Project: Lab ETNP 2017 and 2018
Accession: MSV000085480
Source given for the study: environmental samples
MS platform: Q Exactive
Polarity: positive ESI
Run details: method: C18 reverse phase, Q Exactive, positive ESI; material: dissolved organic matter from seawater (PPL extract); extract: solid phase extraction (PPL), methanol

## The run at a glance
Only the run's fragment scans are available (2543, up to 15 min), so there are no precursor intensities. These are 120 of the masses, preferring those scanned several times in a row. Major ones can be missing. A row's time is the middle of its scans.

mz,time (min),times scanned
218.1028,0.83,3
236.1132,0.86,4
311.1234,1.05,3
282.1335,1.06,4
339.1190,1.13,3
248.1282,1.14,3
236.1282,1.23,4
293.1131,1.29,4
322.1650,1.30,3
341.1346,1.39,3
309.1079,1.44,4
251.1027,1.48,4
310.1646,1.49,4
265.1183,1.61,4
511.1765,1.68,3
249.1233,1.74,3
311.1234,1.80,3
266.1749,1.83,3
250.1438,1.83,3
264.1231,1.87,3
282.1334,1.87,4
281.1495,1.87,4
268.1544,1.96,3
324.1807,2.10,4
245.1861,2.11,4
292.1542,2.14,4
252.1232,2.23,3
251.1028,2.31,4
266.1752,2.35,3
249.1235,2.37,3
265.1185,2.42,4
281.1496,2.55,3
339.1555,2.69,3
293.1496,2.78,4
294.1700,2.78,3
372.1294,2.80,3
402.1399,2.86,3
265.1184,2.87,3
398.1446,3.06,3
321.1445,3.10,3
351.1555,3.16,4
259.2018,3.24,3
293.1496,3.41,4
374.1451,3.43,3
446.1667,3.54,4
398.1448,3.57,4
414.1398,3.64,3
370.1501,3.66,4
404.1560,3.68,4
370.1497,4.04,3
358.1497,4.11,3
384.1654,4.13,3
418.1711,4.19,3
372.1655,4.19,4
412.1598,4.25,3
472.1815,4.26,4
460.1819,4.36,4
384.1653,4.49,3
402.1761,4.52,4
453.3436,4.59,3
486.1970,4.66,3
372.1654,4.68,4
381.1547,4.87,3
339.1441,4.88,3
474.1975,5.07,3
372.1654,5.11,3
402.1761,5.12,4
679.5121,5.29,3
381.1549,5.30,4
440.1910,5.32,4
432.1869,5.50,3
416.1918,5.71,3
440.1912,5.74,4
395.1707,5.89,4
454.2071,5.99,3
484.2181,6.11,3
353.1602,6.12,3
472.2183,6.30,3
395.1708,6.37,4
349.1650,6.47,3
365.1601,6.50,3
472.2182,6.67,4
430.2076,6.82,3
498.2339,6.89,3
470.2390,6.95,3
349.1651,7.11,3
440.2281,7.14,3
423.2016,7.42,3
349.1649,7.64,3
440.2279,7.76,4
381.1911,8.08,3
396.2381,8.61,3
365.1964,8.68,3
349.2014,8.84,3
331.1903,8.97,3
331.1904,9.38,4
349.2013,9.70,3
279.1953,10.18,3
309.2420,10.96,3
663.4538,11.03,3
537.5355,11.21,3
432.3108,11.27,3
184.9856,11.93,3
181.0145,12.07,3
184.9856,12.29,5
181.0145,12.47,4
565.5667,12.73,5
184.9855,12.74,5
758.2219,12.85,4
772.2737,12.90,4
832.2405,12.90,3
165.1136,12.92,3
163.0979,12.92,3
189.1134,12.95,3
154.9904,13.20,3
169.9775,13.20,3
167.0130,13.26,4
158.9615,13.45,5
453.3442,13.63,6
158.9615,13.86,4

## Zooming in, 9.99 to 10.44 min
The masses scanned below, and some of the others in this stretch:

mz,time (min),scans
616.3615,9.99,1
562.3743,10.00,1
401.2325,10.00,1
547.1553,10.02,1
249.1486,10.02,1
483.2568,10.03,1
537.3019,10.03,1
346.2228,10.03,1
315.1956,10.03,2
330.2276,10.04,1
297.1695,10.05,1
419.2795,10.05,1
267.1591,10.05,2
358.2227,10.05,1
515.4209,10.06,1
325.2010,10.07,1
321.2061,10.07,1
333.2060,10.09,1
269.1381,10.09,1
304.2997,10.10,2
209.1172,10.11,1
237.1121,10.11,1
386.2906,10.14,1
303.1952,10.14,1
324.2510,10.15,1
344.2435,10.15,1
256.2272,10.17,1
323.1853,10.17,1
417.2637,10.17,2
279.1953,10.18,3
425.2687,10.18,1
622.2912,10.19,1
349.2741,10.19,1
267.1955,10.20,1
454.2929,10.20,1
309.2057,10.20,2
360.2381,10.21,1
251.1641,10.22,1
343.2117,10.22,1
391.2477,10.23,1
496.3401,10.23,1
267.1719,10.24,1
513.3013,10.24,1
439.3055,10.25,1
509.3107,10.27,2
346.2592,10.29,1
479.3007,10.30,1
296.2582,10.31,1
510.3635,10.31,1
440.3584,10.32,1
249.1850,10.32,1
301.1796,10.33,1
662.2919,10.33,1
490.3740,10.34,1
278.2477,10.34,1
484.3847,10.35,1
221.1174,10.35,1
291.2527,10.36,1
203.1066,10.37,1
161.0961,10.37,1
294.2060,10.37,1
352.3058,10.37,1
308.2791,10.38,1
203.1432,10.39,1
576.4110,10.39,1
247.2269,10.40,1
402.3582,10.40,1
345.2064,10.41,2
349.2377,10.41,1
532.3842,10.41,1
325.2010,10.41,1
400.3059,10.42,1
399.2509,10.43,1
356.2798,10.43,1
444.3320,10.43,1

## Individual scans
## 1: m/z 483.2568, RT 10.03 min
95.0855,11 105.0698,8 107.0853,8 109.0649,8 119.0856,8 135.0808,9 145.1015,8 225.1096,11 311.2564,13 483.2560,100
Ion C23H40NaO9+, likely [M+Na]+ of C23H40O9; structure open. This scan alone may not settle the call.

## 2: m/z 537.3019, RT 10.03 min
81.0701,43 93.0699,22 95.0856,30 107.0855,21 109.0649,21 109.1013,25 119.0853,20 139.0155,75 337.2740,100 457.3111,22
Fragments with one fitting formula: 109.1013 C8H13+, 109.0649 C7H9O+, 95.0856 C7H11+, 93.0699 C7H9+, 81.0701 C6H9+. No confident formula. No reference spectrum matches.

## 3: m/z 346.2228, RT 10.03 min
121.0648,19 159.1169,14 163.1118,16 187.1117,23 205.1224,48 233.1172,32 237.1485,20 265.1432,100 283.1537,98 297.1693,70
Ion C17H32NO6+, likely [M+NH4]+ of C17H28O6; structure open.

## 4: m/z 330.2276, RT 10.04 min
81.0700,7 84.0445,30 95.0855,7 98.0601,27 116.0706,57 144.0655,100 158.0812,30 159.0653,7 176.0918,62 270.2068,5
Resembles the [M+H]+ spectrum of aminoadipic-acid-C10:0 (CCCCCCCCCC(=O)NC(CCCC(=O)O)C(=O)O, m/z 316.2118); the precursor differs by +CH2. 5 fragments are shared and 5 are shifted. That gives C17H31NO5 ([M+H]+). The formula is firmer than the structure.

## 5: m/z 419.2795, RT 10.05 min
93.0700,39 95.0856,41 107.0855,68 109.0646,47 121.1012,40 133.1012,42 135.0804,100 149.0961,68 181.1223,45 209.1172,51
Fragments with one fitting formula: 149.0961 C10H13O+, 135.0804 C9H11O+, 133.1012 C10H13+, 109.0646 C7H9O+, 107.0855 C8H11+. Tentative formulas, best first: C25H39O5+ 0.90. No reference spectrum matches. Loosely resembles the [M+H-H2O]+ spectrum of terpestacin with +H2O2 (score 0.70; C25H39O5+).

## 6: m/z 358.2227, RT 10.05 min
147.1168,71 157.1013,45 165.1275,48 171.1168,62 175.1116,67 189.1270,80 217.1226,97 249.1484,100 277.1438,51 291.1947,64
Ion formula C18H32NO6+; adduct and structure open.

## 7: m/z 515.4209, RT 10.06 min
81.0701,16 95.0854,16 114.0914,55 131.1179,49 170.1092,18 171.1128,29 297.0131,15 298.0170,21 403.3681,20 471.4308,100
Losses from the precursor: CO2 to 471.4308. Ion C32H55N2O3+, likely [M+H]+ of C32H54N2O3; structure open.

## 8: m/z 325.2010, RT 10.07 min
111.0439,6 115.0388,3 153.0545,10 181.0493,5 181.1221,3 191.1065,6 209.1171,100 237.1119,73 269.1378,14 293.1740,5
Ion formula probably C18H29O5+.

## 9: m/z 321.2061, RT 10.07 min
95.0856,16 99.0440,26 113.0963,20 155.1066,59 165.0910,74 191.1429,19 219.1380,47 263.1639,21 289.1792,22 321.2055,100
Ion C19H29O4+, likely [M+H]+ of C19H28O4; structure open.

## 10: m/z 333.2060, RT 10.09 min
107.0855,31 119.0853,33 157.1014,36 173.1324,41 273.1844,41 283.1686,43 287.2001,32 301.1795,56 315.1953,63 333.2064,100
Ion formula C20H29O4+; adduct and structure open.

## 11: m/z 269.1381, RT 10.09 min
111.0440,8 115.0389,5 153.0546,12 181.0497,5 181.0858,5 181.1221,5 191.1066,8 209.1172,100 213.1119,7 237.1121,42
Ion formula C14H21O5+; adduct and structure open.

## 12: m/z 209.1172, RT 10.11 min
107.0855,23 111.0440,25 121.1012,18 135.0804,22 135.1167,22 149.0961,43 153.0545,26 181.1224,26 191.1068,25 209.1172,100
Ion formula C12H17O3+; adduct and structure open.

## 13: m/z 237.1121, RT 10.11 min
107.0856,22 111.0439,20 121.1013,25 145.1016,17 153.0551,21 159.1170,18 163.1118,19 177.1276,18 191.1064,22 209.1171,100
Ion formula C13H17O4+; adduct and structure open.

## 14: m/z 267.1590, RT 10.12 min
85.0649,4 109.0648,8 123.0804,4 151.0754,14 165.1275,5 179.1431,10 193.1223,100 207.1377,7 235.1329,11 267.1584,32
Ion C15H23O4+, likely [M+H]+ of C15H22O4; structure open.

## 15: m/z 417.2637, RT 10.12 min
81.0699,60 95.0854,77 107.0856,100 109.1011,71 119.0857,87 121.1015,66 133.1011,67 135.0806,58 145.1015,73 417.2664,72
Ion formula C25H37O5+; adduct and structure open.

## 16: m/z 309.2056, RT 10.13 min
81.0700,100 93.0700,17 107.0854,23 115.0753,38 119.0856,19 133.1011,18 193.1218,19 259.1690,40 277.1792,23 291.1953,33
Ion formula C18H29O4+; adduct and structure open.

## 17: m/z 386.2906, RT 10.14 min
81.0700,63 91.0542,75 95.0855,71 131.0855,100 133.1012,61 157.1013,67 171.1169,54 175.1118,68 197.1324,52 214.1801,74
Ion formula probably C21H40NO5+.

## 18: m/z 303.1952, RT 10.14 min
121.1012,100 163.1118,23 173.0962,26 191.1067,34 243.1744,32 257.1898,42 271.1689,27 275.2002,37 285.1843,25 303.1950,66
Ion formula C19H27O3+; adduct and structure open.

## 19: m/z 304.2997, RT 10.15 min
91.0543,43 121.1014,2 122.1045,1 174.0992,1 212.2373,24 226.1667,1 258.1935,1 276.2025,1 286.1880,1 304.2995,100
[M]+ of C21H38N: Benzododecinium, CCCCCCCCCCCC[N+](C)(C)Cc1ccccc1, or an isomer much like it. Class: Benzene and substituted derivatives.

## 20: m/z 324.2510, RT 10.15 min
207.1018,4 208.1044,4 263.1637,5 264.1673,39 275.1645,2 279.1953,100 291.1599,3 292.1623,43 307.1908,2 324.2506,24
Ion formula probably C17H35NNaO3+. Another ion of the same compound would help confirm this.

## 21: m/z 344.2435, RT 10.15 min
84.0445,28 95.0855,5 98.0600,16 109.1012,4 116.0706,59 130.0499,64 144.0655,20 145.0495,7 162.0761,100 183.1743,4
Ion C18H34NO5+, likely [M+H]+ of C18H33NO5; structure open.

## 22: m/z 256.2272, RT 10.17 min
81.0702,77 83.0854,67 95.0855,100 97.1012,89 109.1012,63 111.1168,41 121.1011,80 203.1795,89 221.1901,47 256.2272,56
Ion formula C15H30NO2+; adduct and structure open.

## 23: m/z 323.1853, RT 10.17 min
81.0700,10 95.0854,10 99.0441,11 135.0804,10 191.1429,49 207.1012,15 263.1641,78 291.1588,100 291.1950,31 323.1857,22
Losses from the precursor: CH4O to 291.1588, C2H4O2 to 263.1641, C5H8O4 to 191.1429. Ion C18H27O5+, likely [M+H]+ of C18H26O5; structure open.

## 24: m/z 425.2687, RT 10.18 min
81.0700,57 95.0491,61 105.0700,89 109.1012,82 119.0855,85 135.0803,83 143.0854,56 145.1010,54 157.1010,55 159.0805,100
Ion C27H37O4+, likely [M+H]+ of C27H36O4; structure open.
Ranked candidates for C27H36O4 [M+H]+:
- Apo-10a(2)-fucoxanthinal, CC(C=CC=O)=CC=CC=C(C)C=CC=C(C)C(=O)CC12OC1(C)CC(O)CC2(C)C (0.40)
- CC(C=CC=O)=CC=CC=C(C)C=CC=C(C)C(=O)CC(=O)C1(C)CC(O)CC1(C)C (in silico) (0.05)
- other (0.55)

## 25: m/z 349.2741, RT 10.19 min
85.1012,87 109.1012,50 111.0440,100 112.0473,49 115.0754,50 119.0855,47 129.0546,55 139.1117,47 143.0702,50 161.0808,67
Ion C22H37O3+, likely [M+H]+ of C22H36O3; structure open.

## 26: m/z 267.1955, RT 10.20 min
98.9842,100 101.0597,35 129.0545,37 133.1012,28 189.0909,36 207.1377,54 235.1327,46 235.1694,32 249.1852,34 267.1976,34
Losses from the precursor: H2O to 249.1852, CH4O to 235.1694. Ion formula C16H27O3+; adduct and structure open.

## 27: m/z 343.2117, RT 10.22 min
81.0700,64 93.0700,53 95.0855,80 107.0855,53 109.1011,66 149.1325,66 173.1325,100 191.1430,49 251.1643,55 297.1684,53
Ion formula probably C18H31O6+.

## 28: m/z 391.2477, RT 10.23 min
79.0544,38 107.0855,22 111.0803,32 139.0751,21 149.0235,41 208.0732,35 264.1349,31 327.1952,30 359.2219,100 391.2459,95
Losses from the precursor: CH4O to 359.2219. Ion formula probably C23H35O5+.

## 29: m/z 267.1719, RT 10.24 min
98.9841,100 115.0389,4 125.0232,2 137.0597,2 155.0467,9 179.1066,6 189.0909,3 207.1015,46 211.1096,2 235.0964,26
[M+H]+ of C12H27O4P; best candidate, uncertain: Tributyl phosphate, CCCCOP(=O)(OCCCC)OCCCC.
Ranked candidates for C12H27O4P [M+H]+:
- Tributyl phosphate, CCCCOP(=O)(OCCCC)OCCCC (0.63)
- Triisobutyl phosphate, CC(C)COP(=O)(OCC(C)C)OCC(C)C (0.08)
- other (0.29)

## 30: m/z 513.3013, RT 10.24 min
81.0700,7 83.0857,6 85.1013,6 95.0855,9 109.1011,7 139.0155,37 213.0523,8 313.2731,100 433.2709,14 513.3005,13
Fragments with one fitting formula: 109.1011 C8H13+, 95.0855 C7H11+, 85.1013 C6H13+, 83.0857 C6H11+, 81.0700 C6H9+. Tentative formulas, best first: C29H46NaO4S+ 0.09. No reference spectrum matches.

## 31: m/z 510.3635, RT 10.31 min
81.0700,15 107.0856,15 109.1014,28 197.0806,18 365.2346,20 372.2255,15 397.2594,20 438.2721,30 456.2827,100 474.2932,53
Ion C25H52NO9+, likely [M+NH4]+ of C25H48O9; structure open.

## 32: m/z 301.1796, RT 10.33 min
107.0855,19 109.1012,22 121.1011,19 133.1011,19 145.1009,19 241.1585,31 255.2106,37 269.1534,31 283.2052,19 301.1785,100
Losses from the precursor: CH4O to 269.1534, C2H4O2 to 241.1585. Ion formula C19H25O3+; adduct and structure open.

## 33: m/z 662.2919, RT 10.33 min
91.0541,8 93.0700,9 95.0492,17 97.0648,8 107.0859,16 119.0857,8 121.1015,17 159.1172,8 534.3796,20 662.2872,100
Fragments with one fitting formula: 121.1015 C9H13+, 119.0857 C9H11+, 107.0859 C8H11+, 95.0492 C6H7O+, 93.0700 C7H9+. No confident formula. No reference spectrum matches.

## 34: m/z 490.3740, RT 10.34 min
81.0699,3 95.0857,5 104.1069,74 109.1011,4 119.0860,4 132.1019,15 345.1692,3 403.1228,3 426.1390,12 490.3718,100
Tentatively LDGCC 16:0, CCCCCCCCCCCCCCCC(=O)OCC(O)COC(OCC[N+](C)(C)C)C(=O)[O-] or a related isomer (C26H51NO7, [M+H]+). This scan alone may not settle the call.

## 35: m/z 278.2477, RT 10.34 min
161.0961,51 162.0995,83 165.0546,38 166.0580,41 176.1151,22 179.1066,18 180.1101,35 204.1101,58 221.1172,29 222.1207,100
Ion formula probably C18H32NO+. Much of the strong signal is not assigned to this ion.

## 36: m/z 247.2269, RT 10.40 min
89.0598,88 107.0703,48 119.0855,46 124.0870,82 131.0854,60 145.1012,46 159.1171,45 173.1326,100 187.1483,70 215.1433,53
Ion C14H31O3+, likely [M+H]+ of C14H30O3; structure open.

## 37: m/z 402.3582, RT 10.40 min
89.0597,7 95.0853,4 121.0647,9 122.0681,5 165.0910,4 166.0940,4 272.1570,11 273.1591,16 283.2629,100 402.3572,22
Ion formula probably C23H48NO4+.

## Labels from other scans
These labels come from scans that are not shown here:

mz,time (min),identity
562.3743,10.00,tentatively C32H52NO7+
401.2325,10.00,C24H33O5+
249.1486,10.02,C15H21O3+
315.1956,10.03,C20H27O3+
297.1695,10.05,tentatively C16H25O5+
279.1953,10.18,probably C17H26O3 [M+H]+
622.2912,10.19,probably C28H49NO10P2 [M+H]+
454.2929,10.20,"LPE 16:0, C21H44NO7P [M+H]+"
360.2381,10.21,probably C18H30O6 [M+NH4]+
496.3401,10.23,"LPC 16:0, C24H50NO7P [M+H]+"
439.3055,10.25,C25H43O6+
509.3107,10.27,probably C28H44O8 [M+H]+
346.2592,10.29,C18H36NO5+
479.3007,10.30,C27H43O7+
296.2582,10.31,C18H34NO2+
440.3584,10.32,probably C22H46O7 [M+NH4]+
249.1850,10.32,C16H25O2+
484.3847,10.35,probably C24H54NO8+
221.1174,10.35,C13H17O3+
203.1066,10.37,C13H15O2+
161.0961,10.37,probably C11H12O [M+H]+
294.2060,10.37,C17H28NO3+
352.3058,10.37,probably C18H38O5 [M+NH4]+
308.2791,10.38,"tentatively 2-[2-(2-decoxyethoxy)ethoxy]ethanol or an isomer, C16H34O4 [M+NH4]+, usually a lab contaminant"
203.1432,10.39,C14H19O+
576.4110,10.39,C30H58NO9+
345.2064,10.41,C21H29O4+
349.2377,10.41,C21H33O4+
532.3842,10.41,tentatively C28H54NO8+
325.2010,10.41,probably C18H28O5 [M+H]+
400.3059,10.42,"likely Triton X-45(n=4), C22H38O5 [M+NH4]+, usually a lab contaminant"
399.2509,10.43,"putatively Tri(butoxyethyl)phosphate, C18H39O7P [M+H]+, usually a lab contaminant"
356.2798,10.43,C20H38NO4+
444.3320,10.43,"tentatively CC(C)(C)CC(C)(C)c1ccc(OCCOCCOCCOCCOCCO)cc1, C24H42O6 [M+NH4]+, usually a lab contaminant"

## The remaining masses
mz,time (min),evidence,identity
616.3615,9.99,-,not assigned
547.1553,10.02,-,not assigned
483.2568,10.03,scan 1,probably C23H40O9 [M+Na]+
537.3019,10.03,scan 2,not assigned
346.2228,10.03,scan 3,probably C17H28O6 [M+NH4]+
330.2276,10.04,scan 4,probably C17H31NO5 [M+H]+
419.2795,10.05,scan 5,not assigned
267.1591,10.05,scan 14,probably C15H22O4 [M+H]+
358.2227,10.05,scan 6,C18H32NO6+
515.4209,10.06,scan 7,probably C32H54N2O3 [M+H]+
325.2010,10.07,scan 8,tentatively C18H29O5+
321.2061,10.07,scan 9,probably C19H28O4 [M+H]+
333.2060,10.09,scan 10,C20H29O4+
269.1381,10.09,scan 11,C14H21O5+
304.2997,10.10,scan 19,"Benzododecinium or an isomer, C21H38N [M]+, usually a lab contaminant"
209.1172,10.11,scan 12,C12H17O3+
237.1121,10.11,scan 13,C13H17O4+
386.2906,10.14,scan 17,tentatively C21H40NO5+
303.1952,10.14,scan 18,C19H27O3+
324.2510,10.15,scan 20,tentatively C17H35NNaO3+
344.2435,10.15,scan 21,probably C18H33NO5 [M+H]+
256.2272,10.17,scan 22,C15H30NO2+
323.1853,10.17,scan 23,probably C18H26O5 [M+H]+
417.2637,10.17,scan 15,C25H37O5+
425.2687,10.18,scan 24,probably C27H36O4 [M+H]+
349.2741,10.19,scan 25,probably C22H36O3 [M+H]+
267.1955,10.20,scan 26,C16H27O3+
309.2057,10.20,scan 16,C18H29O4+
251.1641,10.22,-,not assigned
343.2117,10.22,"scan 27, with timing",probably [M+H]+ of the molecule that gives 360.2381 (C18H30O6)
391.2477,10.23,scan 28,tentatively C23H35O5+
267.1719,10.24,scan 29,"tentatively Tributyl phosphate, C12H27O4P [M+H]+, usually a lab contaminant"
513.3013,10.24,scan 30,not assigned
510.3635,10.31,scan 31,probably C25H48O9 [M+NH4]+
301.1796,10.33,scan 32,C19H25O3+
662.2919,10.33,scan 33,not assigned
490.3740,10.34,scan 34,"tentatively LDGCC 16:0 or an isomer, C26H51NO7 [M+H]+"
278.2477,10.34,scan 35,tentatively C18H32NO+ (the spectrum may be mixed)
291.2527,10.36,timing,"probably [M+H]+ of the molecule that gives 308.2791 (tentatively 2-[2-(2-decoxyethoxy)ethoxy]ethanol or an isomer), usually a lab contaminant"
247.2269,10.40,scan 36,probably C14H30O3 [M+H]+
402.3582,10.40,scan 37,tentatively C23H48NO4+

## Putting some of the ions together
- At 10.21 min, 2 masses probably come from one molecule, C18H30O6: 360.2381 [M+NH4]+ and 343.2117 [M+H]+.
- At 10.38 min, 2 masses probably come from one molecule, tentatively 2-[2-(2-decoxyethoxy)ethoxy]ethanol or an isomer (C16H34O4), usually a lab contaminant: 308.2791 [M+NH4]+ and 291.2527 [M+H]+.